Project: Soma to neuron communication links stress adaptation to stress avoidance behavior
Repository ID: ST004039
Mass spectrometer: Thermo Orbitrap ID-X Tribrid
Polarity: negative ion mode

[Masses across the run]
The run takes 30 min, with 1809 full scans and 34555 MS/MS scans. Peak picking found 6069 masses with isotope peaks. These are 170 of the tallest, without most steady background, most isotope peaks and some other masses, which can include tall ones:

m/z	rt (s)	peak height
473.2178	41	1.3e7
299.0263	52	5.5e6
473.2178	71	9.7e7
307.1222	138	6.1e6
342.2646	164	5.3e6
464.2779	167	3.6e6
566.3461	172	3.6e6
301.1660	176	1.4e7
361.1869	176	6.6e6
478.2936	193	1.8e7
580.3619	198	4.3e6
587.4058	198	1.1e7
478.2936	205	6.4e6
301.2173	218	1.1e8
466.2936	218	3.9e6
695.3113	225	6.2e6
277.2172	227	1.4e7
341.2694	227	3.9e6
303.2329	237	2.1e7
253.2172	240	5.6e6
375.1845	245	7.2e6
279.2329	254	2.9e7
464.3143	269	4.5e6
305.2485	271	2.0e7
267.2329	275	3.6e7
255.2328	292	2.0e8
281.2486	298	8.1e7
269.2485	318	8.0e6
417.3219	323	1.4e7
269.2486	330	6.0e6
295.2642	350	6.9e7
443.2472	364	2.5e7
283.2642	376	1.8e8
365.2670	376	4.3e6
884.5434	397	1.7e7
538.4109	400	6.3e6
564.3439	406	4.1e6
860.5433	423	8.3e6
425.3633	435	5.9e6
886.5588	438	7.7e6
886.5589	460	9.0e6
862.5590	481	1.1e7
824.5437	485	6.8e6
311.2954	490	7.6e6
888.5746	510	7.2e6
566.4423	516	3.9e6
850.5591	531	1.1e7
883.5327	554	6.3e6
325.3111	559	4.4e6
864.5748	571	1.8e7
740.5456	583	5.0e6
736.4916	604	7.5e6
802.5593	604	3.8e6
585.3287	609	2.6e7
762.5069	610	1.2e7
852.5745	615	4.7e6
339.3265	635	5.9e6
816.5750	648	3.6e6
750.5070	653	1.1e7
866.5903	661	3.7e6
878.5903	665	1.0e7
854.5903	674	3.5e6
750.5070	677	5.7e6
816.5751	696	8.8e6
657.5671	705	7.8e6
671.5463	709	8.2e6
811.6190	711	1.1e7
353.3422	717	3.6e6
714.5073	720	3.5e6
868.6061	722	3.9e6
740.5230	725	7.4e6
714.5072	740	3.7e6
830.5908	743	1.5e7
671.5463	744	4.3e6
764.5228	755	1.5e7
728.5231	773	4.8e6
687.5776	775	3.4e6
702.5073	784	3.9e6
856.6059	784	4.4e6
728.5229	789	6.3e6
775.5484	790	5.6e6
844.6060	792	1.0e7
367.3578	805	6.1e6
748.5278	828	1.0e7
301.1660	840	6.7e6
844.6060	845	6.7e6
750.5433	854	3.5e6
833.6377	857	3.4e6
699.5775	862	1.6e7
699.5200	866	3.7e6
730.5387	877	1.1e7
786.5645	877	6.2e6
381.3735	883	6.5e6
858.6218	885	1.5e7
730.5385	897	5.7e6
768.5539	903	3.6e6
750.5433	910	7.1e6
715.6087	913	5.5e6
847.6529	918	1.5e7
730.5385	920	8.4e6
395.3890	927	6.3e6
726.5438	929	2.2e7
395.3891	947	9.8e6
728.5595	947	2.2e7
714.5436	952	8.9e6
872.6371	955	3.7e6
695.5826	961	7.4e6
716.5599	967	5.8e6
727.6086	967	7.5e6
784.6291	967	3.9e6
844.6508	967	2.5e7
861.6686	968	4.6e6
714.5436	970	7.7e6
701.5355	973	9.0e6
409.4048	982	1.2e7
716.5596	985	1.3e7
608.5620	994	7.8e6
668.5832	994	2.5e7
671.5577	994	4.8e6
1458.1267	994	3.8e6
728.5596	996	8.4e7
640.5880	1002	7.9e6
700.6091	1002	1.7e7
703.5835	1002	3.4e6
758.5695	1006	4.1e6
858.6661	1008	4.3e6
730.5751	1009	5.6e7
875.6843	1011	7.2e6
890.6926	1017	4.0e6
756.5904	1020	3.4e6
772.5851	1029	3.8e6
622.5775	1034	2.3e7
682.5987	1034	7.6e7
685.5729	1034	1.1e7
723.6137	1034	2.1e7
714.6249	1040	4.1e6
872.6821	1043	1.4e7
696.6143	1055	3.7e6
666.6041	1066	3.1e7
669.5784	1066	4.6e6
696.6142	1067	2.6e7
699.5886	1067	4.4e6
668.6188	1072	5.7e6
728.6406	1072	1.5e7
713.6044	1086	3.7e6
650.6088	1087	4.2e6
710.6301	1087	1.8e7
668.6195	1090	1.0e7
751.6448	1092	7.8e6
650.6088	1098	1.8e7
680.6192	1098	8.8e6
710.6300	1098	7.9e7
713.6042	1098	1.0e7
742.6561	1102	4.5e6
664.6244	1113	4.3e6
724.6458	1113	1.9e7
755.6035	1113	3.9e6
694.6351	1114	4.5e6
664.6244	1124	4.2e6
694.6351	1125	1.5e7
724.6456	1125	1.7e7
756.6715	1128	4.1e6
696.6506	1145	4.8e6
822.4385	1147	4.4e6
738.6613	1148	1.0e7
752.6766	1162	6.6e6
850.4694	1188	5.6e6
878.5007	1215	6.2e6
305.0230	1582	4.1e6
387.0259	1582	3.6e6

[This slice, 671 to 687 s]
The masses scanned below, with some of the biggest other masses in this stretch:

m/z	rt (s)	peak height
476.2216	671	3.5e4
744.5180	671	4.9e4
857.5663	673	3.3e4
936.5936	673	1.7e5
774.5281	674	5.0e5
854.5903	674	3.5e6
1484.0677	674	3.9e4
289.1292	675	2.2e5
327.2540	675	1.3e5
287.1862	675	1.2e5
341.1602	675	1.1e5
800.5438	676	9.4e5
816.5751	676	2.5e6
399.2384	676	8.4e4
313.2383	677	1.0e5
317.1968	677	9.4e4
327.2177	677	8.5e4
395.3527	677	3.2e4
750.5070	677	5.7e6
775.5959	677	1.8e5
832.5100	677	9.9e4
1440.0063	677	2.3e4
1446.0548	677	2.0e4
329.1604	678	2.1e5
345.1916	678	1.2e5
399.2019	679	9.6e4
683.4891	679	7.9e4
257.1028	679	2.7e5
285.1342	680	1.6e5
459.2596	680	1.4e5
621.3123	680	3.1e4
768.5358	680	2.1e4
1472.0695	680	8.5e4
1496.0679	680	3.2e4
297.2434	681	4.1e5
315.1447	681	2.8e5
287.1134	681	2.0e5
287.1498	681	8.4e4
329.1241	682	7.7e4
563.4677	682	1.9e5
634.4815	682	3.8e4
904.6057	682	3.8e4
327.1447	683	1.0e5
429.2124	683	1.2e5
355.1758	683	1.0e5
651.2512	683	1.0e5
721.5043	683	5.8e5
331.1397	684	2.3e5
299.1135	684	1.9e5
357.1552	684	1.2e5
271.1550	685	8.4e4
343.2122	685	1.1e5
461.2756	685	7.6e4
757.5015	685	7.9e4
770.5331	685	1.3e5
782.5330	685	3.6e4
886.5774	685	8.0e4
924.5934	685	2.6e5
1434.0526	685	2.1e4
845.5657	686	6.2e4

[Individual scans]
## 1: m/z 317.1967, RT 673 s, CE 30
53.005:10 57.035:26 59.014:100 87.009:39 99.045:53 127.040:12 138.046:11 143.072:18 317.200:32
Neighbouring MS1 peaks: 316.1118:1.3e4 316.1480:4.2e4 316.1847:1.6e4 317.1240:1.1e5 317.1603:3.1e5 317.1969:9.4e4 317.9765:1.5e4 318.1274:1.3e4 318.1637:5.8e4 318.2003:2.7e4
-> Ion formula C16H29O6-; adduct and structure open.
Fragment ions: 57.035: C3H5O- | 59.014: C2H3O2- | 87.009: C3H3O3- | 99.045: C5H7O2- | 127.040: C6H7O3- | 143.072: C7H11O3- | 317.200: C16H29O6- precursor

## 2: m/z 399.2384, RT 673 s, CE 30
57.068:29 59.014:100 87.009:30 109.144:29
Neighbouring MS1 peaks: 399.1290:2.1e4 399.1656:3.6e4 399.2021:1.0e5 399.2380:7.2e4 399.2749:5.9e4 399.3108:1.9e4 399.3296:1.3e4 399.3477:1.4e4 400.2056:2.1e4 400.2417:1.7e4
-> Ion formula C21H35O7-; adduct and structure open.
Fragment ions: 59.014: C2H3O2- | 87.009: C3H3O3-

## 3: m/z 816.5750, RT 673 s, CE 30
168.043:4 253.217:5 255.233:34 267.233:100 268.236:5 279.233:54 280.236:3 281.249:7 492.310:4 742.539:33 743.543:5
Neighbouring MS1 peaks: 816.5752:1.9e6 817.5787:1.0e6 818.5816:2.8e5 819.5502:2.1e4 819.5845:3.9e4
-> [M+CH3COO]- of PC 34:2, C42H80NO8P (rule-based lipid annotation). Sum composition; the individual chains are not resolved.
Fragment ions: 168.043: C4H11NO4P- | 253.217: C16H29O2- | 255.233: C16H31O2- | 267.233: C17H31O2- | 279.233: C18H31O2- | 281.249: C18H33O2- | 492.310: C24H47NO7P- | 742.539: C41H77NO8P-

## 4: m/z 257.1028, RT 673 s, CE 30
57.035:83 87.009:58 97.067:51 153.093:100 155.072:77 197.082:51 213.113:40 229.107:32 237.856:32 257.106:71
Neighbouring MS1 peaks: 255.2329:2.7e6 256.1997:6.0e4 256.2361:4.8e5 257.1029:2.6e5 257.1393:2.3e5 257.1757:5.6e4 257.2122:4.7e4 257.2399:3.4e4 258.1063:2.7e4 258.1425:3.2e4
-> Ion formula C12H17O6-; adduct and structure open.
Fragment ions: 57.035: C3H5O- | 87.009: C3H3O3- | 97.067: C6H9O- | 153.093: C9H13O2- | 155.072: C8H11O3- | 197.082: C10H13O4- | 213.113: C11H17O4- | 229.107: C11H17O5- | 257.106: C12H17O6- precursor

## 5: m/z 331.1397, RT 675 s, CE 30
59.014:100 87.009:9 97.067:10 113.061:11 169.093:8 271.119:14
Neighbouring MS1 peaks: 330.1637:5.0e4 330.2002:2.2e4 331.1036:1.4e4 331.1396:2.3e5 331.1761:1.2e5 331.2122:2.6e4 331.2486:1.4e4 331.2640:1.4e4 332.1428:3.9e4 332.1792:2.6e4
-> Ion formula C15H23O8-; adduct and structure open.
Fragment ions: 59.014: C2H3O2- | 87.009: C3H3O3- | 97.067: C6H9O- | 113.061: C6H9O2- | 271.119: C13H19O6-

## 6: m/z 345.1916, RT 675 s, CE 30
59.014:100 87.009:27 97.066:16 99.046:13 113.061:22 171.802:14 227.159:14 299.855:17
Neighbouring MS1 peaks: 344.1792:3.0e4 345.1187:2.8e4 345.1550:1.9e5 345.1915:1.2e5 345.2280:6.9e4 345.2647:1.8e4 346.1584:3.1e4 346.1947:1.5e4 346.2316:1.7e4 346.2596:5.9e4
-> Ion formula C17H29O7-; adduct and structure open.
Fragment ions: 59.014: C2H3O2- | 87.009: C3H3O3- | 97.066: C6H9O- | 99.046: C5H7O2- | 113.061: C6H9O2-

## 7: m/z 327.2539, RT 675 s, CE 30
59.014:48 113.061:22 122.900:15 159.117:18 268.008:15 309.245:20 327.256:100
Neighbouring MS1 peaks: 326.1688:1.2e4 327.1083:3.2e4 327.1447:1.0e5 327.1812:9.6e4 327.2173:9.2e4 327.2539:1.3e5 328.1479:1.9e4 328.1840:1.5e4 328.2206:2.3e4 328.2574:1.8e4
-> Ion formula C19H35O4-; adduct and structure open.
Fragment ions: 59.014: C2H3O2- | 113.061: C6H9O2- | 159.117: C12H15- | 327.256: C19H35O4- precursor

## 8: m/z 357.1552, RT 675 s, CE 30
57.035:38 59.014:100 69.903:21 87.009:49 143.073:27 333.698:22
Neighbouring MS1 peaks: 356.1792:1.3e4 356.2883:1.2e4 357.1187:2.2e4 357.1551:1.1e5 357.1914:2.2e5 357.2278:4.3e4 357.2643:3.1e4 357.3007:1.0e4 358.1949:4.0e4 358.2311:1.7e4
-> Ion formula C17H25O8-; adduct and structure open.
Fragment ions: 57.035: C3H5O- | 59.014: C2H3O2- | 87.009: C3H3O3-

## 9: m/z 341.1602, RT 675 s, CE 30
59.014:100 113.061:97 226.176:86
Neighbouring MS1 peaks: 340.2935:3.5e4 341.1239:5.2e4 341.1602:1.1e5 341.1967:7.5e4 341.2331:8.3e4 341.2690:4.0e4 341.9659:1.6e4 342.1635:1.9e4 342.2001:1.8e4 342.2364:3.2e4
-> Ion formula C17H25O7-; adduct and structure open.
Fragment ions: 59.014: C2H3O2- | 113.061: C6H9O2-

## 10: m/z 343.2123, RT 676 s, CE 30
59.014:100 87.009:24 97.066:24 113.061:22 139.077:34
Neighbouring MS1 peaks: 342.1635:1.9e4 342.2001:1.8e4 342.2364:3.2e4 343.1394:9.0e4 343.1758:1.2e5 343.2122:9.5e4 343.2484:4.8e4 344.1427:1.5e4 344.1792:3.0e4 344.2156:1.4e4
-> Ion formula C18H31O6-; adduct and structure open.
Fragment ions: 59.014: C2H3O2- | 87.009: C3H3O3- | 97.066: C6H9O- | 113.061: C6H9O2- | 139.077: C8H11O2-

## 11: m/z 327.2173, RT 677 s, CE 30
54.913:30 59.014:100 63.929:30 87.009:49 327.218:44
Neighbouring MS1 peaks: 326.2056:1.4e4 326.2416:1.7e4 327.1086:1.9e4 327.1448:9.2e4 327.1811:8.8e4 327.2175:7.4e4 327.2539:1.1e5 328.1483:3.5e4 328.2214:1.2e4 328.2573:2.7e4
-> Ion formula C18H31O5-; adduct and structure open.
Fragment ions: 59.014: C2H3O2- | 87.009: C3H3O3- | 327.218: C18H31O5- precursor

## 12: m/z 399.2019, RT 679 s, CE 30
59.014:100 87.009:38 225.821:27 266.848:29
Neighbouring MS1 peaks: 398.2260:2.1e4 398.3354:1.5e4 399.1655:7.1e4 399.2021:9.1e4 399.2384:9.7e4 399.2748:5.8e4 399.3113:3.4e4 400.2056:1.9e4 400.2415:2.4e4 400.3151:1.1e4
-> Ion formula C20H31O8-; adduct and structure open.
Fragment ions: 59.014: C2H3O2- | 87.009: C3H3O3-

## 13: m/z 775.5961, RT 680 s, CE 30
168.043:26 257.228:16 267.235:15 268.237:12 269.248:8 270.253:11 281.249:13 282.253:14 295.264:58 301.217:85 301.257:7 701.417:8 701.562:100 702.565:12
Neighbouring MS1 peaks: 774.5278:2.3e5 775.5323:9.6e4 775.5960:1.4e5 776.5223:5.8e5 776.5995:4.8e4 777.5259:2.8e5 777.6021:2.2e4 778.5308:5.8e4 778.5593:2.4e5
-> [M+CH3COO]- of SM 35:1;O2, C40H81N2O6P.
Fragment ions: 168.043: C4H11NO4P- | 269.248: C17H33O2- | 281.249: C18H33O2- | 295.264: C19H35O2- | 301.217: C20H29O2- | 701.562: C39H78N2O6P-

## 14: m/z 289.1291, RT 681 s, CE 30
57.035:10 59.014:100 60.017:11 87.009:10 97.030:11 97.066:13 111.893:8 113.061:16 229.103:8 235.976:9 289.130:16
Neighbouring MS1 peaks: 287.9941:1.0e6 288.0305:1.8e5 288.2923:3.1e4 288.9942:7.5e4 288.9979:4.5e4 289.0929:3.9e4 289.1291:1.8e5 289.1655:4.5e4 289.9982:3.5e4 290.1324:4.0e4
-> Best ion formula, uncertain: C13H21O7-. The spectrum may be mixed.
Fragment ions: 57.035: C3H5O- | 59.014: C2H3O2- | 87.009: C3H3O3- | 97.030: C5H5O2- | 97.066: C6H9O- | 113.061: C6H9O2- | 289.130: C13H21O7- precursor

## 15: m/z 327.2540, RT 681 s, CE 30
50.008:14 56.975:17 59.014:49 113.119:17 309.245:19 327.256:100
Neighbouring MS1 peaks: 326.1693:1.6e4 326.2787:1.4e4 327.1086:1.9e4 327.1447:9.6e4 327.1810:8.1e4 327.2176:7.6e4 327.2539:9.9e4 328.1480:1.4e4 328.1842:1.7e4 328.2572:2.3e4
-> Ion formula C19H35O4-; adduct and structure open. The spectrum may be mixed.

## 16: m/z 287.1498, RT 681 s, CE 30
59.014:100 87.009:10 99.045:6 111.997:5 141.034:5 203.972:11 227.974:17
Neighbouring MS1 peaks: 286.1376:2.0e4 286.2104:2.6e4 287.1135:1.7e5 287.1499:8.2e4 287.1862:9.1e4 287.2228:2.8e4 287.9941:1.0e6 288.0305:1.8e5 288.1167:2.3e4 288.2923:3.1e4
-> Best ion formula, uncertain: C14H23O6-. The spectrum may be mixed.
Fragment ions: 59.014: C2H3O2- | 87.009: C3H3O3- | 99.045: C5H7O2-

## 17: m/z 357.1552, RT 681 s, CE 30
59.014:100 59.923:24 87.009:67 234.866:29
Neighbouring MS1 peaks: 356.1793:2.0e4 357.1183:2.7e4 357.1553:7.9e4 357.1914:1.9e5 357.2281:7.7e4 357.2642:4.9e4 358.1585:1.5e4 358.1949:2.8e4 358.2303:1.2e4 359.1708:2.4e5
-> Best ion formula, uncertain: C17H25O8-. The spectrum may be mixed.
Fragment ions: 59.014: C2H3O2- | 87.009: C3H3O3-

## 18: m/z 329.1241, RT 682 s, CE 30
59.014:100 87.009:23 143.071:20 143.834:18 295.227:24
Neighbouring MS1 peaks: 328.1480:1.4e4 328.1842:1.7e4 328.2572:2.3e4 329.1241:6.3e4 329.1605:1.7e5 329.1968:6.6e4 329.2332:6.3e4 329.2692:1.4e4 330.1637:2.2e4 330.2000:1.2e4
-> Best ion formula, uncertain: C15H21O8-. The spectrum may be mixed.
Fragment ions: 59.014: C2H3O2- | 87.009: C3H3O3- | 143.071: C7H11O3-

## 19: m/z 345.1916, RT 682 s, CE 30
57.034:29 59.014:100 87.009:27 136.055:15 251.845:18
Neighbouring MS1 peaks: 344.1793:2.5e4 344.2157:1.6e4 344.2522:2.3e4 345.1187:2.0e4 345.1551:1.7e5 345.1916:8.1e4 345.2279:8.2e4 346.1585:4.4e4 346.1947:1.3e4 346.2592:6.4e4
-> Best ion formula, uncertain: C17H29O7-. This scan alone may not settle the call. The spectrum may be mixed.
Fragment ions: 57.034: C3H5O- | 59.014: C2H3O2- | 87.009: C3H3O3-

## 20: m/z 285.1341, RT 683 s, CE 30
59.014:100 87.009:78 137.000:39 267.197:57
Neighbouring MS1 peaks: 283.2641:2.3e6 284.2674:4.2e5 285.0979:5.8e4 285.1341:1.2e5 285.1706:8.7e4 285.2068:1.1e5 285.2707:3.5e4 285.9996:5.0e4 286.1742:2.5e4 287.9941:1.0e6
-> Best ion formula, uncertain: C14H21O6-. The spectrum may be mixed.
Fragment ions: 59.014: C2H3O2- | 87.009: C3H3O3-

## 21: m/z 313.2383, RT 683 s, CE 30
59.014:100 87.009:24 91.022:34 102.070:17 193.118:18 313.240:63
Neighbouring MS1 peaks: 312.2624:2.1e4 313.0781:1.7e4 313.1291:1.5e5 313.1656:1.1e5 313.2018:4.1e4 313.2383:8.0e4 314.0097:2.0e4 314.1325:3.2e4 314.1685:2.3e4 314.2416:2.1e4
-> Best ion formula, uncertain: C18H33O4-. The spectrum may be mixed.
Fragment ions: 59.014: C2H3O2- | 87.009: C3H3O3- | 313.240: C18H33O4- precursor

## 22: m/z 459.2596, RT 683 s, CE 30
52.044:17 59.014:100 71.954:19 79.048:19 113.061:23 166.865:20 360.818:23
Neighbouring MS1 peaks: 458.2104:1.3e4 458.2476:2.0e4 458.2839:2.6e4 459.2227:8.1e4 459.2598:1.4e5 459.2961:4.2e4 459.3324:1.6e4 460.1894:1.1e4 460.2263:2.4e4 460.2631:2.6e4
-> Best ion formula, uncertain: C23H39O9-. This scan alone may not settle the call. The spectrum may be mixed.
Fragment ions: 59.014: C2H3O2- | 113.061: C6H9O2-

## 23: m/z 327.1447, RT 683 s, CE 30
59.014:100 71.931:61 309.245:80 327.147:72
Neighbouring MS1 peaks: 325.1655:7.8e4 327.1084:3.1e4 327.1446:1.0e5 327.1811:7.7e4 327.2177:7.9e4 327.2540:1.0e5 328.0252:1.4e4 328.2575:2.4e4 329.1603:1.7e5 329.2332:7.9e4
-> Best ion formula, uncertain: C16H23O7-. This scan alone may not settle the call. The spectrum may be mixed.

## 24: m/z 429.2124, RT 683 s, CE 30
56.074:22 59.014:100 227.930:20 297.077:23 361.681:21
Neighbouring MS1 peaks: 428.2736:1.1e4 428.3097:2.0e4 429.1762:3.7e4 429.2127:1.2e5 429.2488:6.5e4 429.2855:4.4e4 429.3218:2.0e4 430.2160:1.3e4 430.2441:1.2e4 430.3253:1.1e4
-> Ion formula C21H33O9-; adduct and structure open. This scan alone may not settle the call. The spectrum may be mixed.
Fragment ions: 59.014: C2H3O2-

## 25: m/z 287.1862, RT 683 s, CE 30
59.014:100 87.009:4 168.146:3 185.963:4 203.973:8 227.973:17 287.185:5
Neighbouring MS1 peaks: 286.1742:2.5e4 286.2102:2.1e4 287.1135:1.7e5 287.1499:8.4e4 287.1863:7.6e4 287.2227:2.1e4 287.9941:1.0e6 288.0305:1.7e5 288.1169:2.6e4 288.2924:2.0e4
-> Best ion formula, uncertain: C15H27O5-. Another ion of the same compound would help confirm this. The spectrum may be mixed.
Fragment ions: 59.014: C2H3O2- | 87.009: C3H3O3- | 287.185: C15H27O5- precursor

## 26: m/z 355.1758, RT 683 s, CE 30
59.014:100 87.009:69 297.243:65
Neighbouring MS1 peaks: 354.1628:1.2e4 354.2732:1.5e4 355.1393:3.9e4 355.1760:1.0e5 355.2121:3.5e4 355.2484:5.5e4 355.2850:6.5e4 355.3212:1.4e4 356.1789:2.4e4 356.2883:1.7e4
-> Best ion formula, uncertain: C18H27O7-. The spectrum may be mixed.
Fragment ions: 59.014: C2H3O2- | 87.009: C3H3O3-

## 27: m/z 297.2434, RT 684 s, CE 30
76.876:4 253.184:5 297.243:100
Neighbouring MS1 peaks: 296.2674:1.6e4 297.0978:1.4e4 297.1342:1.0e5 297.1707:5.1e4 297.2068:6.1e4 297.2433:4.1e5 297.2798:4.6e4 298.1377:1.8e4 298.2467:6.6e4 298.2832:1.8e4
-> Best ion formula, uncertain: C18H33O3-. This scan alone may not settle the call.

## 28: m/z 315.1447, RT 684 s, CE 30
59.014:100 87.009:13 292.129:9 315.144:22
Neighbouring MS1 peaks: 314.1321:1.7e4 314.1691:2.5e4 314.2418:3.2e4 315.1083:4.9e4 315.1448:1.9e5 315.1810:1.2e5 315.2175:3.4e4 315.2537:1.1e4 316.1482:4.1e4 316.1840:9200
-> Best ion formula, uncertain: C15H23O7-. The spectrum may be mixed.
Fragment ions: 59.014: C2H3O2- | 87.009: C3H3O3- | 315.144: C15H23O7- precursor

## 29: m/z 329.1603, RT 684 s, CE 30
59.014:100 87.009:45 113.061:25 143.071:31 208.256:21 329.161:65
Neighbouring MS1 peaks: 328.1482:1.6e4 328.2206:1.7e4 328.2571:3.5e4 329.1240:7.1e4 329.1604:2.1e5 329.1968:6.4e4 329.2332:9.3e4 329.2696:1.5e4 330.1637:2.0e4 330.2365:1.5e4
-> Best ion formula, uncertain: C16H25O7-. The spectrum may be mixed.
Fragment ions: 59.014: C2H3O2- | 87.009: C3H3O3- | 113.061: C6H9O2- | 143.071: C7H11O3- | 329.161: C16H25O7- precursor

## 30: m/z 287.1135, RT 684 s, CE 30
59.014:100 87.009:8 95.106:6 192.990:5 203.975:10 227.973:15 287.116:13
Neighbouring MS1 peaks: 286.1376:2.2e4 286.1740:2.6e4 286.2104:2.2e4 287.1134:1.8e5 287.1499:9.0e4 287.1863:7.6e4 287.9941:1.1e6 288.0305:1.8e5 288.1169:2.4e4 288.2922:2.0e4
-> Best ion formula, uncertain: C13H19O7-. The spectrum may be mixed.
Fragment ions: 59.014: C2H3O2- | 87.009: C3H3O3- | 287.116: C13H19O7- precursor

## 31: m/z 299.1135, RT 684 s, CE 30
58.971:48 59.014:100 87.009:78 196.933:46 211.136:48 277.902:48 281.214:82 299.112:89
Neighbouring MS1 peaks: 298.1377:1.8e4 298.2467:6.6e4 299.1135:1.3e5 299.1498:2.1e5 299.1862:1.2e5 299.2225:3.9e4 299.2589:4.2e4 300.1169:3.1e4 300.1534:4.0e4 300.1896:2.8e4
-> Best ion formula, uncertain: C14H19O7-. This scan alone may not settle the call. The spectrum may be mixed.

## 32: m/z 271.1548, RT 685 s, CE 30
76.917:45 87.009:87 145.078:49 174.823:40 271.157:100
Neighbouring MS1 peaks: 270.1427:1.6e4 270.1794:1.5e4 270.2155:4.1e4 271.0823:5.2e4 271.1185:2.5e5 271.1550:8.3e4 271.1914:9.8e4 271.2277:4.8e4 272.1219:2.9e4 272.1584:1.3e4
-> Best ion formula, uncertain: C14H23O5-. The spectrum may be mixed.

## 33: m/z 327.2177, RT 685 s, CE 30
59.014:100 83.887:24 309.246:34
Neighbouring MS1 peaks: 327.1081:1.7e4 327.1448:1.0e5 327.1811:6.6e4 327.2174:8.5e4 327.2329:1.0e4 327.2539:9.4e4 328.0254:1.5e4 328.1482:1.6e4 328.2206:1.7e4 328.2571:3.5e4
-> Best ion formula, uncertain: C18H31O5-. The spectrum may be mixed.
Fragment ions: 59.014: C2H3O2-

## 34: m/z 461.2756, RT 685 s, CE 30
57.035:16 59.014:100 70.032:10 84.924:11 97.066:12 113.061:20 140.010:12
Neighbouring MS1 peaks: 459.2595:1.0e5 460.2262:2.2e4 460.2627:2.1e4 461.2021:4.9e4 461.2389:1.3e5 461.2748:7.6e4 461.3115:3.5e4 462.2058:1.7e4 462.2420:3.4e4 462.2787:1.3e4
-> Best ion formula, uncertain: C23H41O9-. Another ion of the same compound would help confirm this. The spectrum may be mixed.
Fragment ions: 57.035: C3H5O- | 59.014: C2H3O2- | 97.066: C6H9O- | 113.061: C6H9O2-

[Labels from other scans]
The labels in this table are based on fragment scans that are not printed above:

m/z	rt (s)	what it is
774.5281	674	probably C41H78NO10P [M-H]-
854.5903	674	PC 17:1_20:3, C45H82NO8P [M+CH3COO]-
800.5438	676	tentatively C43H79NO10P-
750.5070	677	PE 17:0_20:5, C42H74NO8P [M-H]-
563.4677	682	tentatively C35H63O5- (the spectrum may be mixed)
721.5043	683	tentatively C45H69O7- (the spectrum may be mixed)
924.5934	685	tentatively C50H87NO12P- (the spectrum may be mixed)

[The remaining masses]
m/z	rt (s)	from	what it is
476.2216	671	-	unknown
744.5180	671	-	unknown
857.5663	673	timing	probably [M+NO3]- of the molecule that gives 854.5903 (PC 17:1_20:3)
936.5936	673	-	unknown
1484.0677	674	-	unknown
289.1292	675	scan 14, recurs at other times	tentatively C13H21O7- (the spectrum may be mixed) (perhaps background, or a peak's tail)
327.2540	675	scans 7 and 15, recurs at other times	C19H35O4- (perhaps background, or a peak's tail)
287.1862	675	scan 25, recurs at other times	tentatively C15H27O5- (the spectrum may be mixed) (perhaps background, or a peak's tail)
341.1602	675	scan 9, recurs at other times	C17H25O7- (perhaps background, or a peak's tail)
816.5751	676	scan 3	PC 34:2, C42H80NO8P [M+CH3COO]-
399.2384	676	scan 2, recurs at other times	C21H35O7- (perhaps background, or a peak's tail)
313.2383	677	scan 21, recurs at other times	tentatively C18H33O4- (the spectrum may be mixed) (perhaps background, or a peak's tail)
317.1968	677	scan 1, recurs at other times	C16H29O6- (perhaps background, or a peak's tail)
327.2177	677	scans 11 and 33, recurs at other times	C18H31O5- (perhaps background, or a peak's tail)
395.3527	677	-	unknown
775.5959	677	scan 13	SM 35:1;O2, C40H81N2O6P [M+CH3COO]-
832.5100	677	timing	probably [M-H+CH3COONa]- of the molecule that gives 750.5070 (PE 17:0_20:5)
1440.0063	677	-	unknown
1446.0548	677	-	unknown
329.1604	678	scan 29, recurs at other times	tentatively C16H25O7- (the spectrum may be mixed) (perhaps background, or a peak's tail)
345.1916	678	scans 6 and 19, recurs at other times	C17H29O7- (perhaps background, or a peak's tail)
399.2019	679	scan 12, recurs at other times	C20H31O8- (perhaps background, or a peak's tail)
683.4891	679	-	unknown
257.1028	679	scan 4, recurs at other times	C12H17O6- (perhaps background, or a peak's tail)
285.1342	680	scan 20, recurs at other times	tentatively C14H21O6- (the spectrum may be mixed) (perhaps background, or a peak's tail)
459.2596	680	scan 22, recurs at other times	tentatively C23H39O9- (the spectrum may be mixed) (perhaps background, or a peak's tail)
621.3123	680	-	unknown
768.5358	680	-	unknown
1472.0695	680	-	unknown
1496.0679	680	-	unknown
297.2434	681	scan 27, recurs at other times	tentatively C18H33O3- (perhaps background, or a peak's tail)
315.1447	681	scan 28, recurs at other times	tentatively C15H23O7- (the spectrum may be mixed) (perhaps background, or a peak's tail)
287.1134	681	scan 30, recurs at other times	tentatively C13H19O7- (the spectrum may be mixed) (perhaps background, or a peak's tail)
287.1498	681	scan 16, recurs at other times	tentatively C14H23O6- (the spectrum may be mixed) (perhaps background, or a peak's tail)
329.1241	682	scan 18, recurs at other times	tentatively C15H21O8- (the spectrum may be mixed) (perhaps background, or a peak's tail)
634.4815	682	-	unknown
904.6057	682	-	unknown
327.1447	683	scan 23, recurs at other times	tentatively C16H23O7- (the spectrum may be mixed) (perhaps background, or a peak's tail)
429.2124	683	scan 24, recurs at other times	probably C21H33O9- (the spectrum may be mixed) (perhaps background, or a peak's tail)
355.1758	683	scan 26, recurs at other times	tentatively C18H27O7- (the spectrum may be mixed) (perhaps background, or a peak's tail)
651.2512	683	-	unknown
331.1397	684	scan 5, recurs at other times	C15H23O8- (perhaps background, or a peak's tail)
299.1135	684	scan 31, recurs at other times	tentatively C14H19O7- (the spectrum may be mixed) (perhaps background, or a peak's tail)
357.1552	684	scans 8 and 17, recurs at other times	C17H25O8- (perhaps background, or a peak's tail)
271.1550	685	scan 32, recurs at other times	tentatively C14H23O5- (the spectrum may be mixed) (perhaps background, or a peak's tail)
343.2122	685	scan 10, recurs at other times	C18H31O6- (perhaps background, or a peak's tail)
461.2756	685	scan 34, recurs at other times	tentatively C23H41O9- (the spectrum may be mixed) (perhaps background, or a peak's tail)
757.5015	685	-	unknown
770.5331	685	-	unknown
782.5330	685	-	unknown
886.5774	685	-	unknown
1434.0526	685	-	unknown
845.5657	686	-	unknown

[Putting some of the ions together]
- At 674 s, 2 masses probably come from one molecule, PC 17:1_20:3 (C45H82NO8P): 854.5903 [M+CH3COO]- and 857.5663 [M+NO3]-.
- At 677 s, 2 masses probably come from one molecule, PE 17:0_20:5 (C42H74NO8P): 750.5070 [M-H]- and 832.5100 [M-H+CH3COONa]-.